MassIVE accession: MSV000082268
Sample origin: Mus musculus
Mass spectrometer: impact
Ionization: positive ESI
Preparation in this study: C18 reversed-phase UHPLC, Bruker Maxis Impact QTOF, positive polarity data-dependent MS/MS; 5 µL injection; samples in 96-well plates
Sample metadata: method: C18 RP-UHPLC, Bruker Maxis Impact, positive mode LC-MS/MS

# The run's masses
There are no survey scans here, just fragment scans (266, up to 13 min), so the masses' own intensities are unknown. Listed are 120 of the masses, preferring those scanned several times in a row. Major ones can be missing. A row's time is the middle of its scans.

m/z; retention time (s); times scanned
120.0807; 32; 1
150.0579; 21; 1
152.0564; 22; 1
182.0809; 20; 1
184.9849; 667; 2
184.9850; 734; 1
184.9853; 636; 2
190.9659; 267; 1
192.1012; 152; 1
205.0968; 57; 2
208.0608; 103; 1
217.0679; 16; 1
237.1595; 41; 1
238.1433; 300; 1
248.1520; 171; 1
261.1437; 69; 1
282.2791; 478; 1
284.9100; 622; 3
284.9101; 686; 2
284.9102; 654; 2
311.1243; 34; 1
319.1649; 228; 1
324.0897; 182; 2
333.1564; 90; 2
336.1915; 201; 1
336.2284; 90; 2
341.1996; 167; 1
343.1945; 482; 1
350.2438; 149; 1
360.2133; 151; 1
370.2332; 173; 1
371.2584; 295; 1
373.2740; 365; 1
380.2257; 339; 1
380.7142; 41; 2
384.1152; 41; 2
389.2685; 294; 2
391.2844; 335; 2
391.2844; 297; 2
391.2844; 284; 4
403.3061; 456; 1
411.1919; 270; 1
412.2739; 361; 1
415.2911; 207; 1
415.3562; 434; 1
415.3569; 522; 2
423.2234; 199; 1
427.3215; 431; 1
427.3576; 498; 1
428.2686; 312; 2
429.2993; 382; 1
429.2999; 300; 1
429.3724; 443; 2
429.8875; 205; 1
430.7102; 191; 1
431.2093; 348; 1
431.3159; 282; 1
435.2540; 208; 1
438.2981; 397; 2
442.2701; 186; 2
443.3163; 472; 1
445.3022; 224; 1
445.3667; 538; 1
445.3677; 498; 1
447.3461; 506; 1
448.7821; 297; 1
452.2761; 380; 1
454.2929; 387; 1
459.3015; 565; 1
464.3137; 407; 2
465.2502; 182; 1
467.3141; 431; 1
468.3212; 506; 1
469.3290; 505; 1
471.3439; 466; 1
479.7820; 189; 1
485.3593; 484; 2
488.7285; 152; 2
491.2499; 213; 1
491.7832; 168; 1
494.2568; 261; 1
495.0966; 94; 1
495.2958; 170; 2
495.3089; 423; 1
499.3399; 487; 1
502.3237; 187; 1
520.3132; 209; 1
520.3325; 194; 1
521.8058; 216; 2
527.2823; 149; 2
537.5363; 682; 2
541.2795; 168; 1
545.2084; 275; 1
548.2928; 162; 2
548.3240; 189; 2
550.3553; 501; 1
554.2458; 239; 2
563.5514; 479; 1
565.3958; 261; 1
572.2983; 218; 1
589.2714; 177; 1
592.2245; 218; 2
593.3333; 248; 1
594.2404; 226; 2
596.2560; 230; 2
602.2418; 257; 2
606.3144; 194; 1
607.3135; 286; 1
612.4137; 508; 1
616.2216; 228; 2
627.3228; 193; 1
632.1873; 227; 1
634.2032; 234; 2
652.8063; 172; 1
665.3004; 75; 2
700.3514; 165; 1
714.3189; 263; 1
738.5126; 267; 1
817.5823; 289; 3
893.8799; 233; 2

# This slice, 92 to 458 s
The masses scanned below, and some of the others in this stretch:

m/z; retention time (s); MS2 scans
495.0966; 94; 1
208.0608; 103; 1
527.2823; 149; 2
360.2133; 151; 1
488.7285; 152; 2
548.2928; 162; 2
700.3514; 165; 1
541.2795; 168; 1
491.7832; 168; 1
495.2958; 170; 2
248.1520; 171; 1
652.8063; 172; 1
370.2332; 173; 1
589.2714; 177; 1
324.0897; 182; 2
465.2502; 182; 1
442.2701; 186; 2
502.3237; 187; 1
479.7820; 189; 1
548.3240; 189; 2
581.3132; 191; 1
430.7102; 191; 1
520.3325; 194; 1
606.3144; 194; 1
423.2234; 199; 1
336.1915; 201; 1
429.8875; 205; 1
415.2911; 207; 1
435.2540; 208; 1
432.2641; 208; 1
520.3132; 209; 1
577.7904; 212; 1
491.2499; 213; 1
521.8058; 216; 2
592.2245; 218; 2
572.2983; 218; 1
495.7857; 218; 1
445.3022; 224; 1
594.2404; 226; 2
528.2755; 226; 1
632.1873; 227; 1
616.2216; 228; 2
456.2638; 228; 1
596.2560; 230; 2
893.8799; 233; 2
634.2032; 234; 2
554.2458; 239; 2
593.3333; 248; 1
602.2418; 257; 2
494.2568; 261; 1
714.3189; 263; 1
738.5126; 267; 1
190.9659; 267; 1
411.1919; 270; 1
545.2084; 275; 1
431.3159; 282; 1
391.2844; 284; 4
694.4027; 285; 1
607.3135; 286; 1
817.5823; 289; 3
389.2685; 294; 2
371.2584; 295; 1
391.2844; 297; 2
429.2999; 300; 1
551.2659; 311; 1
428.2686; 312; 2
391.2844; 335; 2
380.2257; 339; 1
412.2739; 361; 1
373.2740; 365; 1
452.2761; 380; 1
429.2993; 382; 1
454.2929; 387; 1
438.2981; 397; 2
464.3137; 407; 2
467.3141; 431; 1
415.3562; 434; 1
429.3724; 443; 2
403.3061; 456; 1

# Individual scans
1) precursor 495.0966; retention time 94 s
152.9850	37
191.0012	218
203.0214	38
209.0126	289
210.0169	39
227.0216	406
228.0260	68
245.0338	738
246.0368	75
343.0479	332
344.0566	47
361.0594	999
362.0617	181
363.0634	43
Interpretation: Tentative formulas, best first: C23H19N4O7S+ 0.08. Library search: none.

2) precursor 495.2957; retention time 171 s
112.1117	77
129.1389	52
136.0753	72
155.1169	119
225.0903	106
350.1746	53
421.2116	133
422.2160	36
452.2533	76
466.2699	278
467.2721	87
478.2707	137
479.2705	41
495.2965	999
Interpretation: C28H39N4O4+; most likely C28H38N4O4 as [M+H]+. No structure assigned. Confidence 0.76. Likely class: Macrolactams.
Peak formulas, by exact mass:
495.2965 C28H39N4O4+ (precursor)
478.2707 C28H36N3O4+ (loss of NH3)
466.2699 C27H36N3O4+ (loss of CH3N)
452.2533 C26H34N3O4+ (loss of C2H5N)
421.2116 C25H29N2O4+ (loss of C3H10N2)
350.1746 C22H24NO3+
225.0903 C15H13O2+
155.1169 C8H15N2O+
136.0753 C8H10NO+
129.1389 C7H17N2+
112.1117 C7H14N+
Chance of each structure for C28H38N4O4 [M+H]+:
O=C1CC2NCCCNCCCCN(CCCN1)C(=O)CCc1ccc(O)c(c1)Oc1ccc2cc1 (in silico): 0.17
not listed: 0.83

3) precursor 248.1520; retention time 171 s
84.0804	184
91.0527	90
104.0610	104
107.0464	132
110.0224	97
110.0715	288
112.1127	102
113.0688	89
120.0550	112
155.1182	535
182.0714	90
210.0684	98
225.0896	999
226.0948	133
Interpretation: By mass alone: 155.1182 C8H15N2O+, 120.0550 C6H6N3+, 84.0804 C5H10N+. No formula scored well. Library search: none.

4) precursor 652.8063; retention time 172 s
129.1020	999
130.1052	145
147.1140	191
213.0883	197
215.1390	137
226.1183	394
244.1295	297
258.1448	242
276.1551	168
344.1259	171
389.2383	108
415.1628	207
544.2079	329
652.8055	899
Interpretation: By mass alone: 129.1020 C6H13N2O+. No formula scored well. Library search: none.

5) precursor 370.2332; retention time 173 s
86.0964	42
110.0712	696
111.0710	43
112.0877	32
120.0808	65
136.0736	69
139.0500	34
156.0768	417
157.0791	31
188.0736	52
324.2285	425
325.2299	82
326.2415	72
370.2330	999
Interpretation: Tentative composition C18H32N3O5+. Confidence 0.84. Likely class: Carboxylic acids and derivatives.
Peak formulas, by exact mass:
370.2330 C18H32N3O5+ (precursor)
324.2285 C17H30N3O3+ (loss of CH2O2)
156.0768 C6H10N3O2+
139.0500 C6H7N2O2+
120.0808 C8H10N+
112.0877 C5H10N3+
110.0712 C5H8N3+
86.0964 C5H12N+

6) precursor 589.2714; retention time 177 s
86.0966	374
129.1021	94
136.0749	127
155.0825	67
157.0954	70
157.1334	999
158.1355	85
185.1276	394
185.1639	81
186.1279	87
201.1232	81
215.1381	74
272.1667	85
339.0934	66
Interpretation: By mass alone: 157.1334 C8H17N2O+, 129.1021 C6H13N2O+, 86.0966 C5H12N+. No formula scored well. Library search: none.

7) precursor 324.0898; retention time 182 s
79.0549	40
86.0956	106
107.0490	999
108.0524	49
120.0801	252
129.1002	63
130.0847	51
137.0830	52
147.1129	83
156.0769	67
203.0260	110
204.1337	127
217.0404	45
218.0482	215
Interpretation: By mass alone: 120.0801 C8H10N+, 107.0490 C7H7O+, 86.0956 C5H12N+. No formula scored well. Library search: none.

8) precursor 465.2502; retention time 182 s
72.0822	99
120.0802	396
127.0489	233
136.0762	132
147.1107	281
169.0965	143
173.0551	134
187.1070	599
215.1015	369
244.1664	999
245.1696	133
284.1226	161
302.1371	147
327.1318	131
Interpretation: By mass alone: 173.0551 C6H9N2O4+, 120.0802 C8H10N+. No formula scored well. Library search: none.

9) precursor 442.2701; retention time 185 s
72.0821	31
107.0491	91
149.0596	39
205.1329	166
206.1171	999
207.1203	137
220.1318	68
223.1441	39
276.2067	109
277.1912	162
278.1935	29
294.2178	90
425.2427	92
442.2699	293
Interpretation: C25H36N3O4+; most likely C25H35N3O4 as [M+H]+. No structure assigned. Confidence 0.88. Likely class: Phenols.
Peak formulas, by exact mass:
442.2699 C25H36N3O4+ (precursor)
425.2427 C25H33N2O4+ (loss of NH3)
294.2178 C16H28N3O2+
277.1912 C16H25N2O2+
276.2067 C16H26N3O+
206.1171 C12H16NO2+
205.1329 C12H17N2O+
107.0491 C7H7O+
Chance of each structure for C25H35N3O4 [M+H]+:
NCCCCN(CCCNC(=O)CCc1ccc(O)cc1)C(=O)CCc1ccc(O)cc1 (in silico): 0.11
O=C(CCc1ccc(O)cc1)NCCCCNCCCNC(=O)CCc1ccc(O)cc1 (in silico): 0.05
not listed: 0.84

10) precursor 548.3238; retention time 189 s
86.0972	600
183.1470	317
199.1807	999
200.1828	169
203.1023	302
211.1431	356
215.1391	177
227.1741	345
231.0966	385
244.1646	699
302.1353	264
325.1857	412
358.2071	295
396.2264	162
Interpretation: Tentative composition C27H50NO8S+. This spectrum alone may not be enough to confirm it.

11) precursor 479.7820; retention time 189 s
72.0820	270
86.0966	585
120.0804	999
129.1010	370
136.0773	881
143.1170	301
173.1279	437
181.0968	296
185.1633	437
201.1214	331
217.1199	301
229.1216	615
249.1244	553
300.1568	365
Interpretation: By mass alone: 120.0804 C8H10N+, 86.0966 C5H12N+. No formula scored well. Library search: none.

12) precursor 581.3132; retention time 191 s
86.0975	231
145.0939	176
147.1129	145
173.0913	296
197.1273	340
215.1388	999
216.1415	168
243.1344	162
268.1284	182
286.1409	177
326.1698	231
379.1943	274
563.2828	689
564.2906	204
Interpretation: By mass alone: 173.0913 C7H13N2O3+, 147.1129 C6H15N2O2+. No formula scored well. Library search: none.

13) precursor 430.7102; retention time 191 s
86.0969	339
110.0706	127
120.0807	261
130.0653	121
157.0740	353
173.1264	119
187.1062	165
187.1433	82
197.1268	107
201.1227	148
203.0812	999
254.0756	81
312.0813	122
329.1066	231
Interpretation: By mass alone: 130.0653 C9H8N+, 120.0807 C8H10N+, 110.0706 C5H8N3+, 86.0969 C5H12N+. No formula scored well. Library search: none.

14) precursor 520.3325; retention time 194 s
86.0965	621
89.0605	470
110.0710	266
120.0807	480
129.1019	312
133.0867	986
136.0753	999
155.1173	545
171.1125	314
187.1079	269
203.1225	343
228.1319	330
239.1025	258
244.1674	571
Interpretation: Tentative composition C22H50NO12+. A better scan would help confirm this.

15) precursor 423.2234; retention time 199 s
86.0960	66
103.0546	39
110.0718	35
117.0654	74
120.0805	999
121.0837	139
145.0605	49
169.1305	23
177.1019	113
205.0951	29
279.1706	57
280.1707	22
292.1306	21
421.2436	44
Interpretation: By mass alone: 120.0805 C8H10N+, 117.0654 C4H9N2O2+, 86.0960 C5H12N+. Tentative formulas, best first: C20H31N4O6+ 0.08. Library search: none.

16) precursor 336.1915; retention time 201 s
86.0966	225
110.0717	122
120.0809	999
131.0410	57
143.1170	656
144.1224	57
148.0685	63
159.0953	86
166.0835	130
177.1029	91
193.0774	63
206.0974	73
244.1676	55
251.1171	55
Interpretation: [M+H]+ of C17H25N3O4; a weak lead is Gly-Leu-Phe, CC(C)CC(NC(=O)CN)C(=O)NC(Cc1ccccc1)C(=O)O or something close to it. Confidence 0.51.
Peak formulas, by exact mass:
251.1171 C16H15N2O+
177.1029 C10H13N2O+
143.1170 C7H15N2O+
120.0809 C8H10N+
110.0717 C5H8N3+
86.0966 C5H12N+
Chance of each structure for C17H25N3O4 [M+H]+:
Gly-Leu-Phe, CC(C)CC(NC(=O)CN)C(=O)NC(Cc1ccccc1)C(=O)O: 0.29
Gly-Ile-Phe, CCC(C)C(NC(=O)CN)C(=O)NC(Cc1ccccc1)C(=O)O: 0.03
not listed: 0.68

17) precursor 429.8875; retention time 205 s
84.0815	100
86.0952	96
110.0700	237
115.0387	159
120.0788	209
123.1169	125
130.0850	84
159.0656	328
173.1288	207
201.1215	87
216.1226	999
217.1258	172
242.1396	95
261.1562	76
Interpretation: By mass alone: 123.1169 C9H15+, 115.0387 C5H7O3+. No formula scored well. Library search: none.

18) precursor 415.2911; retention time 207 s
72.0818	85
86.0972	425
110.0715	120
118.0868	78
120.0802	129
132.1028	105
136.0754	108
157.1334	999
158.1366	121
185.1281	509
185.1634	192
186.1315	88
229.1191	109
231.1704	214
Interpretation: By mass alone: 157.1334 C8H17N2O+, 136.0754 C8H10NO+, 120.0802 C8H10N+. No formula scored well. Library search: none.

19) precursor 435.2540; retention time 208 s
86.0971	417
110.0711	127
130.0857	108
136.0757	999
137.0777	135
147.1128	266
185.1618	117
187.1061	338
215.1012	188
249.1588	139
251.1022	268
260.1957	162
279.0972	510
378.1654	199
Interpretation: By mass alone: 147.1128 C6H15N2O2+, 136.0757 C8H10NO+, 110.0711 C5H8N3+. No formula scored well. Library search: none.

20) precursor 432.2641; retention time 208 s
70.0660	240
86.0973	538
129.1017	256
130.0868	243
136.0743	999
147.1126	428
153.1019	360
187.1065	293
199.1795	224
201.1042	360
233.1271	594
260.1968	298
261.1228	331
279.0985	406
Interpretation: By mass alone: 153.1019 C8H13N2O+, 147.1126 C6H15N2O2+. No formula scored well. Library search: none.

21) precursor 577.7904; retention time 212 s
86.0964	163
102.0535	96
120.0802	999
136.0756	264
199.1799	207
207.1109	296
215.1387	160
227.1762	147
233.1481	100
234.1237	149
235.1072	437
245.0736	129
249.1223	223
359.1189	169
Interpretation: By mass alone: 136.0756 C8H10NO+, 120.0802 C8H10N+, 86.0964 C5H12N+. No formula scored well. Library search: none.

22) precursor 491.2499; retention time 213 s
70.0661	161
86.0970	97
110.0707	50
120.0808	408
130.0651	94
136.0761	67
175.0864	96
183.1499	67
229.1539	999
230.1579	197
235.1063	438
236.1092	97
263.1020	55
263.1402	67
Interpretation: C24H35N4O7+; most likely C24H34N4O7 as [M+H]+. No structure assigned. Confidence 0.88.
Peak formulas, by exact mass:
263.1020 C13H15N2O4+
235.1063 C12H15N2O3+
229.1539 C11H21N2O3+
175.0864 C10H11N2O+
136.0761 C8H10NO+
130.0651 C9H8N+
120.0808 C8H10N+
110.0707 C5H8N3+
86.0970 C5H12N+
Chance of each structure for C24H34N4O7 [M+H]+:
CCC(C)C(NC(=O)C1CCCN1C(=O)C(Cc1ccccc1)NC(=O)C(N)CC(=O)O)C(=O)O (in silico): 0.15
CC(C)CC(NC(=O)C1CCCN1C(=O)C(Cc1ccccc1)NC(=O)C(N)CC(=O)O)C(=O)O (in silico): 0.06
not listed: 0.79

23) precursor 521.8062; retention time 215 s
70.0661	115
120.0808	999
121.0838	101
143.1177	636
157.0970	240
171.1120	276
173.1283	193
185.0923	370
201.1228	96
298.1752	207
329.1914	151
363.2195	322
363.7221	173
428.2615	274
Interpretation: By mass alone: 173.1283 C8H17N2O2+, 157.0970 C7H13N2O2+, 143.1177 C7H15N2O+, 120.0808 C8H10N+. No formula scored well. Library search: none.

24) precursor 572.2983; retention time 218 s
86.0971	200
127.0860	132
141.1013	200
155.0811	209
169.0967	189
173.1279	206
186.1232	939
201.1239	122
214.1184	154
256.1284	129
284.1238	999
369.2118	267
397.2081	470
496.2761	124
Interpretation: By mass alone: 169.0967 C8H13N2O2+, 155.0811 C7H11N2O2+. No formula scored well. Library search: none.

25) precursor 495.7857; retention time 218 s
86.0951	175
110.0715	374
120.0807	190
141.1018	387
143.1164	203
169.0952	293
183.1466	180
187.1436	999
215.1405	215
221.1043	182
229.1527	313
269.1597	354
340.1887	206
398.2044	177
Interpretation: By mass alone: 141.1018 C7H13N2O+, 120.0807 C8H10N+. No formula scored well. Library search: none.

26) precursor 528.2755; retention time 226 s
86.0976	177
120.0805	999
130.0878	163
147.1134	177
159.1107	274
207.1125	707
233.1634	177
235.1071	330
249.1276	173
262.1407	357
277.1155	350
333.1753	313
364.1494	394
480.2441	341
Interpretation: By mass alone: 120.0805 C8H10N+. No formula scored well. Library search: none.

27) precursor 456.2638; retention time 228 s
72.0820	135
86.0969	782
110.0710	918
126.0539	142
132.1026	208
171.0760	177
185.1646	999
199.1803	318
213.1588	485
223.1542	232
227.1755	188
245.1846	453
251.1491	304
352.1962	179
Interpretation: By mass alone: 171.0760 C7H11N2O3+, 110.0710 C5H8N3+, 86.0969 C5H12N+. Tentative formulas, best first: C21H38N5O4S+ 0.10. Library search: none.

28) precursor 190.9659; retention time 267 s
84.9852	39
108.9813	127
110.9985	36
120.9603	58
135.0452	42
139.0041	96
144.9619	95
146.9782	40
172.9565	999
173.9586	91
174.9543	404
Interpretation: Tentative composition C7H5Cl2O2+. This spectrum alone may not be enough to confirm it.

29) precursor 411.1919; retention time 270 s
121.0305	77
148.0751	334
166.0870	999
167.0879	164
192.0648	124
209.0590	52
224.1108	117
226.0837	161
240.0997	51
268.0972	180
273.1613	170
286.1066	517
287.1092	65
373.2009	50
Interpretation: C23H27N2O5+; most likely C23H26N2O5 as [M+H]+. No structure assigned. Confidence 0.81. Likely class: Benzene and substituted derivatives.
Peak formulas, by exact mass:
286.1066 C16H16NO4+
268.0972 C16H14NO3+
226.0837 C11H14O5+•
209.0590 C14H9O2+
192.0648 C10H10NO3+
166.0870 C9H12NO2+
148.0751 C9H10NO+

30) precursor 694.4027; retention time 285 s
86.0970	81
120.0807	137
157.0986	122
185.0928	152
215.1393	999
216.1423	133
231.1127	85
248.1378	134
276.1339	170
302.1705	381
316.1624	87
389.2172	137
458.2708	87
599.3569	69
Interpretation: By mass alone: 120.0807 C8H10N+. No formula scored well. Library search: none.

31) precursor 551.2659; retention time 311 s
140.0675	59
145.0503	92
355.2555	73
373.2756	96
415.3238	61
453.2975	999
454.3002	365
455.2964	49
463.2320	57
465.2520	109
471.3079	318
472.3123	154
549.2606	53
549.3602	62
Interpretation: C27H44NaO8S+; most likely C27H44O8S as [M+Na]+. No structure assigned. Confidence 0.88. Likely class: Steroids and steroid derivatives.
Peak formulas, by exact mass:
471.3079 C27H44NaO5+ (loss of SO3)
465.2520 C22H41O8S+ (loss of C5H3Na)
463.2320 C20H40NaO8S+ (loss of C7H4)
453.2975 C27H42NaO4+ (loss of H2O4S)
373.2756 C21H41O3S+

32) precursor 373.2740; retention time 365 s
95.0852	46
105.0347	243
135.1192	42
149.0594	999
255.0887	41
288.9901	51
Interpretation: Tentative composition C24H37O3+. Confidence 0.85.
Peak formulas, by exact mass:
149.0594 C9H9O2+
95.0852 C7H11+
Chance of each structure for C24H36O3 [M+H]+:
CCCCCCOC1CCC2CC(c3ccc(C(=O)OC)cc3)CCC2C1: 0.14
not listed: 0.86

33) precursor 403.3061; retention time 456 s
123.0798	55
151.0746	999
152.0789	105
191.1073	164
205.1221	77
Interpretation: Tentative formulas, best first: C22H43O6+ 0.44. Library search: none.

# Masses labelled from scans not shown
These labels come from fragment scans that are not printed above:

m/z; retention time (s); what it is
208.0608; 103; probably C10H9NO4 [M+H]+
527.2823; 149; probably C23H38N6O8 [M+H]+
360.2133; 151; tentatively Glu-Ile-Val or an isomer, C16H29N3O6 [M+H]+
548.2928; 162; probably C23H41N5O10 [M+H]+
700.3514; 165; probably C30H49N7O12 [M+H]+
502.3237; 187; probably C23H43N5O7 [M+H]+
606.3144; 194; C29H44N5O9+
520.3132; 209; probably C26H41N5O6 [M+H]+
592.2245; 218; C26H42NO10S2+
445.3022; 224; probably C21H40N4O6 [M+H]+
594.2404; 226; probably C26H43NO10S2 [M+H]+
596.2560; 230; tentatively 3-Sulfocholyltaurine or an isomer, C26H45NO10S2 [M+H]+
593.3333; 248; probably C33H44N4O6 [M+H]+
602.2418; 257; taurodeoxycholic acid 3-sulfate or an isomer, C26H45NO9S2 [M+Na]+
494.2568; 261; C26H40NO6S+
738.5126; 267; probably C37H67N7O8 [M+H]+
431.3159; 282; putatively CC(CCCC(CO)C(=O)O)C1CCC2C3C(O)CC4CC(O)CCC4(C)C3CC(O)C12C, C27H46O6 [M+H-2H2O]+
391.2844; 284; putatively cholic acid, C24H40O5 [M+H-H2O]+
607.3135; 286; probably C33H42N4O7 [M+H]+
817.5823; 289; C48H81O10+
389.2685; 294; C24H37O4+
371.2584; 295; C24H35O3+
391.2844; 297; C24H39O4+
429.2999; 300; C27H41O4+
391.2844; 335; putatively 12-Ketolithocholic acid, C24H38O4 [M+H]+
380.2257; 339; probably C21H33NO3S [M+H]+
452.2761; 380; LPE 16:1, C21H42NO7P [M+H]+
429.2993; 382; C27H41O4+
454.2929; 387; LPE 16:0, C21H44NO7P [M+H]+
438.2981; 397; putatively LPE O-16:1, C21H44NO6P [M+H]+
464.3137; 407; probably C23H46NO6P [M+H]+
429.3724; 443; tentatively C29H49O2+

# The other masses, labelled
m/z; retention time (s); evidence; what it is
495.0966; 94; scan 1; unknown
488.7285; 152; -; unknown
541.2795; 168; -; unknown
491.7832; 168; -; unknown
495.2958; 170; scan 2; probably C28H38N4O4 [M+H]+
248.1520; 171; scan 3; unknown
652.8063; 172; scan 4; unknown
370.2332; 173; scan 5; tentatively C18H32N3O5+
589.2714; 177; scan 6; unknown
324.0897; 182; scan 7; unknown
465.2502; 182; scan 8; unknown
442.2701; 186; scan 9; probably C25H35N3O4 [M+H]+
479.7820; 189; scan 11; unknown
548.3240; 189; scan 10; tentatively C27H50NO8S+
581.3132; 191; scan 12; unknown
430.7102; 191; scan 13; unknown
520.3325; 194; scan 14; tentatively C22H50NO12+
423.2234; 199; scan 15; unknown
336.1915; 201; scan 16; tentatively Gly-Leu-Phe or an isomer, C17H25N3O4 [M+H]+
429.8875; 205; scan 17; unknown
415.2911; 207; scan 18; unknown
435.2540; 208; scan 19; unknown
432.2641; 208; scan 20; unknown
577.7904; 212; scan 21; unknown
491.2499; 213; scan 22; probably C24H34N4O7 [M+H]+
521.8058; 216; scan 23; unknown
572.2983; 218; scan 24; unknown
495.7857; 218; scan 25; unknown
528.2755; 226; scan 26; unknown
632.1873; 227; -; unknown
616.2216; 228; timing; probably [M+Na]+ of the molecule that gives 594.2404 (C26H43NO10S2)
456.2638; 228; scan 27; unknown
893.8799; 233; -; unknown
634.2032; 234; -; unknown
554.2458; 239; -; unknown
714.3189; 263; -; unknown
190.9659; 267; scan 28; tentatively C7H5Cl2O2+
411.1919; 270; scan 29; probably C23H26N2O5 [M+H]+
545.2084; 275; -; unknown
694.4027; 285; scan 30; unknown
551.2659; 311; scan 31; probably C27H44O8S [M+Na]+
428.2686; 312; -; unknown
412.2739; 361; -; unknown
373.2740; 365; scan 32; tentatively C24H37O3+
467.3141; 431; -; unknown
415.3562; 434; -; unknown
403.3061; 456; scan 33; unknown

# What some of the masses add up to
- At 226 s, 2 masses probably come from one molecule, C26H43NO10S2: 594.2404 [M+H]+ and 616.2216 [M+Na]+.